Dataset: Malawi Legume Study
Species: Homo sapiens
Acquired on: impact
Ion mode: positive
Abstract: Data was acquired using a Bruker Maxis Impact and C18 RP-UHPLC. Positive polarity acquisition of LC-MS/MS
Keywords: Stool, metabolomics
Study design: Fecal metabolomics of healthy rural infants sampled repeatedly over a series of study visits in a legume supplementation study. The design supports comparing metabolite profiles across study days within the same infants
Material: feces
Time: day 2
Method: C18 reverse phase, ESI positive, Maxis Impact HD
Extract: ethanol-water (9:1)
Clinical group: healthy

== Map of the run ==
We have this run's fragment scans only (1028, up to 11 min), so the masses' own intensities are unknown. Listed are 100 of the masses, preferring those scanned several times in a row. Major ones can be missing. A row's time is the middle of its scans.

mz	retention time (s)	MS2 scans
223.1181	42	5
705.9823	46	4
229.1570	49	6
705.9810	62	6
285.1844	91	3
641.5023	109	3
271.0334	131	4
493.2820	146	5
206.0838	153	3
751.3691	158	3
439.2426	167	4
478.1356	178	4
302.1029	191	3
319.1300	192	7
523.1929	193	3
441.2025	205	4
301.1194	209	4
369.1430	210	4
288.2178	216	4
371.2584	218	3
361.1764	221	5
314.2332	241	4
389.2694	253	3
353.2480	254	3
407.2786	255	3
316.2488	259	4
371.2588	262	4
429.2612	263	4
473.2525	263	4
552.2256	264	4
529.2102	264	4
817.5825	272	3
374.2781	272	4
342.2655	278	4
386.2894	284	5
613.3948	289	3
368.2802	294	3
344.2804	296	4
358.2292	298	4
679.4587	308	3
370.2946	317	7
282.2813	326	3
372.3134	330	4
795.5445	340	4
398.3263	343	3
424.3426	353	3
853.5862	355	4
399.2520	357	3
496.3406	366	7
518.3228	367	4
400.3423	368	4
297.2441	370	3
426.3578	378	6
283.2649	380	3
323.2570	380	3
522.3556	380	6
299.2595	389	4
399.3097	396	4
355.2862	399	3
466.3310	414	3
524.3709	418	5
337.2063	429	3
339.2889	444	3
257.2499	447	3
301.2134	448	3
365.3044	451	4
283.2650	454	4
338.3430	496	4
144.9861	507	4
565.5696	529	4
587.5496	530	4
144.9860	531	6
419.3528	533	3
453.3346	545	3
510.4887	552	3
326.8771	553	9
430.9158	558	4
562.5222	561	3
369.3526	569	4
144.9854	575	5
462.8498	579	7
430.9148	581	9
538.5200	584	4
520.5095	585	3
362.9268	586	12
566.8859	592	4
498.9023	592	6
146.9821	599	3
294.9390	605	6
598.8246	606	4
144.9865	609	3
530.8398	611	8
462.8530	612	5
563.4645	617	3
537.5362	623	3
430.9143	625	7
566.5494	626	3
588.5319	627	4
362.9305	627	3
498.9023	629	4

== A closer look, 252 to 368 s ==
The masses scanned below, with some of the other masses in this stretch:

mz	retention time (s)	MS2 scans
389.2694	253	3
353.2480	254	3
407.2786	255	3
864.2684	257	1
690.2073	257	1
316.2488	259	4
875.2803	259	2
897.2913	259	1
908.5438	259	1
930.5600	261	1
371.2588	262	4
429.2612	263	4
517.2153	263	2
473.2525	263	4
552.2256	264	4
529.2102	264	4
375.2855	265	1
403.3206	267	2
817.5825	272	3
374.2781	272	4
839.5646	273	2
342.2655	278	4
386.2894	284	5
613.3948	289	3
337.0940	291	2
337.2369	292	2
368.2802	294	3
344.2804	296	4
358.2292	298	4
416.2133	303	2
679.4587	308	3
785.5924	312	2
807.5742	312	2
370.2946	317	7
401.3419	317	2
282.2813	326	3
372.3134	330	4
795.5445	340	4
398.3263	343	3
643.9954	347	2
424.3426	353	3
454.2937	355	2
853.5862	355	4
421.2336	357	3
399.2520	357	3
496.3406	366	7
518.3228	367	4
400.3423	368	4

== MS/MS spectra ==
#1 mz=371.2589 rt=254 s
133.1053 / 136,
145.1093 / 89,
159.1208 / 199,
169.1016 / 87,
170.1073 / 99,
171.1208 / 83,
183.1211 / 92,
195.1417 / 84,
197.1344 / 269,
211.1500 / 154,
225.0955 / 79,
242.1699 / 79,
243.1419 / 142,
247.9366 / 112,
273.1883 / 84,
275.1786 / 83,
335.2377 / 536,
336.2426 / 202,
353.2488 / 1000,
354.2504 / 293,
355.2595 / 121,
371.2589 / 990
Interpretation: Ion formula C24H35O3+; adduct and structure open. Possibly formed in the source. (p = 0.98).
Fragment ions:
371.2589: C24H35O3+ precursor
353.2488: C24H33O2+ (loss of H2O)
335.2377: C24H31O+ (loss of 2 H2O)
275.1786: C21H23+
169.1016: C13H13+

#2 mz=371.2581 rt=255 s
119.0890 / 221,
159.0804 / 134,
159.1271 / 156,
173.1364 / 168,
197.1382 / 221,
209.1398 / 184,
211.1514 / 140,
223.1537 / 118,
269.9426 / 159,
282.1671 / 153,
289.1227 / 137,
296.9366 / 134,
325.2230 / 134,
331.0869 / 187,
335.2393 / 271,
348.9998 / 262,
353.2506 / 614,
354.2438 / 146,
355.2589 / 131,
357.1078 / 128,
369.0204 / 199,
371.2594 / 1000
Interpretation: Ion formula C24H35O3+; adduct and structure open. Some main peaks are unassigned, so the spectrum may be mixed.

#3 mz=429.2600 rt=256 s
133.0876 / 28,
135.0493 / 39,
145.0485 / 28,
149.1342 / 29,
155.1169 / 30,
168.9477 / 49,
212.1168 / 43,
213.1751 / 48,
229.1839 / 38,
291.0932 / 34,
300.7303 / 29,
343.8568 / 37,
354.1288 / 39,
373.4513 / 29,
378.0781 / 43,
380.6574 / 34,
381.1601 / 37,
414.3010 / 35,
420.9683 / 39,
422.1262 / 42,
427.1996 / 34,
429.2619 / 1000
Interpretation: Tentative composition C24H38NaO5+. This scan alone may not settle the call.

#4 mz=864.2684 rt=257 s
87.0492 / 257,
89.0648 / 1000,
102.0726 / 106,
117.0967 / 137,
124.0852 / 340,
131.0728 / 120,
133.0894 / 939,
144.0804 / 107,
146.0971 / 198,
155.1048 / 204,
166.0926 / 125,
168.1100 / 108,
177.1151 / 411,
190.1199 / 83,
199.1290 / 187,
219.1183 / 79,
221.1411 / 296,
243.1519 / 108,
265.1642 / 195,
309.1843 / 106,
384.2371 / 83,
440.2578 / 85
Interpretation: No confident match or formula.

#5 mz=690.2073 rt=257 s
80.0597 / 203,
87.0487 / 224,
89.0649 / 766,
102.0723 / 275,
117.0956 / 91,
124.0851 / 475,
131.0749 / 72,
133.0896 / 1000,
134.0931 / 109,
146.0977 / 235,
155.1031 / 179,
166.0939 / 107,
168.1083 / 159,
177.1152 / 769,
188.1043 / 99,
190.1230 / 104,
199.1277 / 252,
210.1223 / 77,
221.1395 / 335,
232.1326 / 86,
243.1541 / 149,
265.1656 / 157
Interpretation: No annotation.

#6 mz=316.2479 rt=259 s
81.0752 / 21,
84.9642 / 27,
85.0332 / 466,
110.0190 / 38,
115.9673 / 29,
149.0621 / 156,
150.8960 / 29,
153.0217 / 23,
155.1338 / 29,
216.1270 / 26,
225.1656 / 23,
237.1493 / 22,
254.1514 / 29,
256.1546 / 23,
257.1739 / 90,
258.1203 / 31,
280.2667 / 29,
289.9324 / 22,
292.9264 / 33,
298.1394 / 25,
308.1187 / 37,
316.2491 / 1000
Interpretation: Ion formula C17H34NO4+; adduct and structure open.

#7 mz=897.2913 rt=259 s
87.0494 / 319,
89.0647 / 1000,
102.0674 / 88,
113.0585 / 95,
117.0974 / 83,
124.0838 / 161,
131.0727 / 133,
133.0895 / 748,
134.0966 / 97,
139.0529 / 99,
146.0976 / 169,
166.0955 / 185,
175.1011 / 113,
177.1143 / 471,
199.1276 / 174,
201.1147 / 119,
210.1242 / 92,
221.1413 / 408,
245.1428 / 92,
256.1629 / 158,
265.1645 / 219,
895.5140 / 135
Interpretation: No confident match or formula.

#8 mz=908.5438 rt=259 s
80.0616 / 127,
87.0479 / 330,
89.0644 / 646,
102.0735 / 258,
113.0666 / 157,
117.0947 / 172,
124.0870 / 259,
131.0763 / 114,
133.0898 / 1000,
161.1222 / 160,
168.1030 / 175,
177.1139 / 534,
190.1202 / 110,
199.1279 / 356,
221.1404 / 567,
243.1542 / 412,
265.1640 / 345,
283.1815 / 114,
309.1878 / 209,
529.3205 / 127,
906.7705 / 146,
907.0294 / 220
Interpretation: Tentative composition C48H78NO15+. This scan alone may not settle the call. (p = 0.76).
Fragment ions:
265.1640: C12H25O6+
168.1030: C9H14NO2+

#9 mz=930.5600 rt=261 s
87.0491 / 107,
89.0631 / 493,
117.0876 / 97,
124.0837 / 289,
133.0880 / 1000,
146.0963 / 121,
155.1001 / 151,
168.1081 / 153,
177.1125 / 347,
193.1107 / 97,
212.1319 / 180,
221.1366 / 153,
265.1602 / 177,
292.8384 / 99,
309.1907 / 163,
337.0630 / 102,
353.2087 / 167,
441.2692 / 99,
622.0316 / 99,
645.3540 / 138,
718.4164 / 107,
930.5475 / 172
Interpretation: No confident match or formula.

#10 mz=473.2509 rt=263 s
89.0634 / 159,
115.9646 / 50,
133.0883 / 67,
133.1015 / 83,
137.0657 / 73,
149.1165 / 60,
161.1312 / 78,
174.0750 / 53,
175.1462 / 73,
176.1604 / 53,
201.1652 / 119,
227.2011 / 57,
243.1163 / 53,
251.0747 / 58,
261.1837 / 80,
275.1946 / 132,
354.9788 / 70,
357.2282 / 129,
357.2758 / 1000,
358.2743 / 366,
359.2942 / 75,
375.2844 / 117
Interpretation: No annotation.

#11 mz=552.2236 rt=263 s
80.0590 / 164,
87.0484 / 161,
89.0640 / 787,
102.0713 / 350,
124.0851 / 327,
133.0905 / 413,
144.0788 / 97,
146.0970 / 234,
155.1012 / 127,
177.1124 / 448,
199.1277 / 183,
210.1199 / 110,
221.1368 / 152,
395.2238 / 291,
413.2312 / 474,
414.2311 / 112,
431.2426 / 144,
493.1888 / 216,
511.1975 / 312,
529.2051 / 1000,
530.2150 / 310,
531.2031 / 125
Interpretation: Unknown.

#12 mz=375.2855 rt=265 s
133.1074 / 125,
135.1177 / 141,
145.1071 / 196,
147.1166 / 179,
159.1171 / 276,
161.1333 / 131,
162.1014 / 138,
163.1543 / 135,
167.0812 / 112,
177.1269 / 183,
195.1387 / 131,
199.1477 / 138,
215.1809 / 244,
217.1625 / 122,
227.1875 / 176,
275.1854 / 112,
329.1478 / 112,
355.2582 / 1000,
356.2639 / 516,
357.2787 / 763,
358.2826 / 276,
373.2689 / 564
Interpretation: Unassigned.

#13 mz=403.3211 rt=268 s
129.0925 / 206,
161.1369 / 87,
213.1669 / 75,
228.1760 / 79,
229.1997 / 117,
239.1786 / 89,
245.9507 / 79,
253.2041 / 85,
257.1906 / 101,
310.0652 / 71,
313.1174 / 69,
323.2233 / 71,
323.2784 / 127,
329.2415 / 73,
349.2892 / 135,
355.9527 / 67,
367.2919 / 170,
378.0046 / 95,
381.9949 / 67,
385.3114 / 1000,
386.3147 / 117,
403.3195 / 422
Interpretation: Ion formula C26H43O3+; adduct and structure open. (p = 0.96).
Fragment ions:
403.3195: C26H43O3+ precursor
385.3114: C26H41O2+ (loss of H2O)
349.2892: C26H37+ (loss of 3 H2O)
257.1906: C18H25O+

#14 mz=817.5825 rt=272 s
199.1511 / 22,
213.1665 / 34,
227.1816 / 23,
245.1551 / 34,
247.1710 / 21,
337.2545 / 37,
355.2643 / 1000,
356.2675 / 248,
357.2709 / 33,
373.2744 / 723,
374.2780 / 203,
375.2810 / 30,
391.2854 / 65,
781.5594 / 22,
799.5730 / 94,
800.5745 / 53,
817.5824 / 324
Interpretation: Ion formula C48H81O10+; adduct and structure open. (p = 1.00).
Fragment ions:
817.5824: C48H81O10+ precursor
799.5730: C48H79O9+ (loss of H2O)
391.2854: C24H39O4+
373.2744: C24H37O3+
355.2643: C24H35O2+

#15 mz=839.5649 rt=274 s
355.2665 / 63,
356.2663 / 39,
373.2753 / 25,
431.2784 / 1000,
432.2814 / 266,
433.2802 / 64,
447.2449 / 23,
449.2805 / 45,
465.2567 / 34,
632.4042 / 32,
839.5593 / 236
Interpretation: Ion formula C48H80NaO10+; adduct and structure open. (p = 1.00) Likely class: Steroids and steroid derivatives.

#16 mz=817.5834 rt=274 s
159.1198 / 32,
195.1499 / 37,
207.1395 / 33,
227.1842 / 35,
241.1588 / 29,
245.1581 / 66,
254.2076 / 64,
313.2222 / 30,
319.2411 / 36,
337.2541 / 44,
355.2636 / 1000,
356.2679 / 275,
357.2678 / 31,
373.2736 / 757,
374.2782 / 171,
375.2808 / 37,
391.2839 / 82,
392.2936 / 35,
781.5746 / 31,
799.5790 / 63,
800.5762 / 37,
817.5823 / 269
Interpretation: Ion formula C48H81O10+; adduct and structure open. (p = 1.00).
Fragment ions:
817.5823: C48H81O10+ precursor
391.2839: C24H39O4+
373.2736: C24H37O3+
355.2636: C24H35O2+
337.2541: C24H33O+

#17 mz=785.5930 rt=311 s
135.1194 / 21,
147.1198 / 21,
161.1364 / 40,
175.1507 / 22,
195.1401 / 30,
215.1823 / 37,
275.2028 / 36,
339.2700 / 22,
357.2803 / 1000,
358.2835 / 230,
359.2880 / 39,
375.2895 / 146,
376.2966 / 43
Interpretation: Ion formula C48H81O8+; adduct and structure open. (p = 1.00). Likely class: Steroids and steroid derivatives.
Fragment ions:
375.2895: C24H39O3+
357.2803: C24H37O2+

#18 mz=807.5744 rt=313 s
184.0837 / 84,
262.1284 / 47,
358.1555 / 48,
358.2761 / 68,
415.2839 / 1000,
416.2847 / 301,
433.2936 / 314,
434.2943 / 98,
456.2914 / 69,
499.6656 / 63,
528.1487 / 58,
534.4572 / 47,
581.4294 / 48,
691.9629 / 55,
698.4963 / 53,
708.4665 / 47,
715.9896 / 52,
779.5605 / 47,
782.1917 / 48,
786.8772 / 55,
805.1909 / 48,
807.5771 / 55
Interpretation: Ion formula C48H80NaO8+; adduct and structure open. (p = 0.95)

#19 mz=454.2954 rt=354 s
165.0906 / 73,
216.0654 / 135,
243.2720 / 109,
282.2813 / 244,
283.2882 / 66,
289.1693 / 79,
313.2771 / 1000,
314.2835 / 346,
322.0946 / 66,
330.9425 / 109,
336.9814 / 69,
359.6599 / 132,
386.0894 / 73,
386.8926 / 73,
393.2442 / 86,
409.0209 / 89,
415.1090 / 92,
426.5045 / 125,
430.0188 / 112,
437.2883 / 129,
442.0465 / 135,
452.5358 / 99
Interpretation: LPE 16:0, C21H44NO7P, [M+H]+; lysophosphatidylethanolamine by its class-specific fragments.
Fragment ions:
282.2813: C18H36NO+
165.0906: C10H13O2+

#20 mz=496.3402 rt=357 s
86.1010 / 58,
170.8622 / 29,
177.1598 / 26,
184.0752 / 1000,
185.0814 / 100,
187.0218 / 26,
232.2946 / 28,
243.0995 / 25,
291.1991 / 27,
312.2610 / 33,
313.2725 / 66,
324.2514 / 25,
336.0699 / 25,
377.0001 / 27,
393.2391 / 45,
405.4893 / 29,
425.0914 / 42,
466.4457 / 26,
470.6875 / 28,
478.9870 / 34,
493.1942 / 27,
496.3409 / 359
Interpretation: Ion formula C24H51NO7P+; adduct and structure open. (p = 0.99).
Fragment ions:
496.3409: C24H51NO7P+ precursor
393.2391: C19H38O6P+
313.2725: C19H37O3+
184.0752: C12H10NO+

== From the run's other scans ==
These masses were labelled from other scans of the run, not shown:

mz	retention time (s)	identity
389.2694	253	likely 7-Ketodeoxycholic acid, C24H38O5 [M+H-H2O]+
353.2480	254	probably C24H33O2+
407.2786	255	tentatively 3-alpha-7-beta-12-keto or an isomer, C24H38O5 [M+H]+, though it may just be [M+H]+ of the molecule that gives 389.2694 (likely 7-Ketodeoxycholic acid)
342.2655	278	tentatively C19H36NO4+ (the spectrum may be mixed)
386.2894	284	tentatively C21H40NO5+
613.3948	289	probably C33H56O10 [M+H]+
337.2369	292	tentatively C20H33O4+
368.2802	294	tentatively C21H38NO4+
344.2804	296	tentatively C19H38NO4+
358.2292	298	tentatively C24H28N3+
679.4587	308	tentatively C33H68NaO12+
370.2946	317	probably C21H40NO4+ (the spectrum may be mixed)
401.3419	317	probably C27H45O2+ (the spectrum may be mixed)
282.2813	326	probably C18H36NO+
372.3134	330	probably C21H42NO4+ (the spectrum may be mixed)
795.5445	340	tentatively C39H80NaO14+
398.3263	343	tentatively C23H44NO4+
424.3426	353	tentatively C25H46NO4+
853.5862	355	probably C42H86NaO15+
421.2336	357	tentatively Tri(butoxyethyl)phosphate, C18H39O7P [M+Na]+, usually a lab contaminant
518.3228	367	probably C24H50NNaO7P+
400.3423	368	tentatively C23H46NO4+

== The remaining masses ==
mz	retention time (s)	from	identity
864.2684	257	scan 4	unknown
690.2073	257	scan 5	unknown
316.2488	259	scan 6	probably C17H34NO4+
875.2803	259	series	probably a PEG-type polymer or detergent, one of a series 44.026 Da apart in neutral mass
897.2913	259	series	probably a PEG-type polymer or detergent, one of a series 44.026 Da apart in neutral mass
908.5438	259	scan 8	tentatively C48H78NO15+
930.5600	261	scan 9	unknown
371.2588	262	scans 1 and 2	C24H35O3+
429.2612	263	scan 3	tentatively C24H38NaO5+
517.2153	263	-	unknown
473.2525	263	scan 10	unknown
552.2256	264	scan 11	unknown
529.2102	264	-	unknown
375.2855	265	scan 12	unknown
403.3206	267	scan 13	C26H43O3+
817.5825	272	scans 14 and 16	C48H81O10+
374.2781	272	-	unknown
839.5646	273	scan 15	C48H80NaO10+
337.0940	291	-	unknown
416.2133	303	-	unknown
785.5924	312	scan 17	C48H81O8+
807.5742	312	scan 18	C48H80NaO8+
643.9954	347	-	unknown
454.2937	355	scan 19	LPE 16:0, C21H44NO7P [M+H]+
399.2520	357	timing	probably [M+H]+ of the molecule that gives 421.2336 (tentatively Tri(butoxyethyl)phosphate), usually a lab contaminant
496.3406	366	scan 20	C24H51NO7P+

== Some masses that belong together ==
- At 357 s, 2 masses probably come from one molecule, tentatively Tri(butoxyethyl)phosphate (C18H39O7P), usually a lab contaminant: 421.2336 [M+Na]+ and 399.2520 [M+H]+.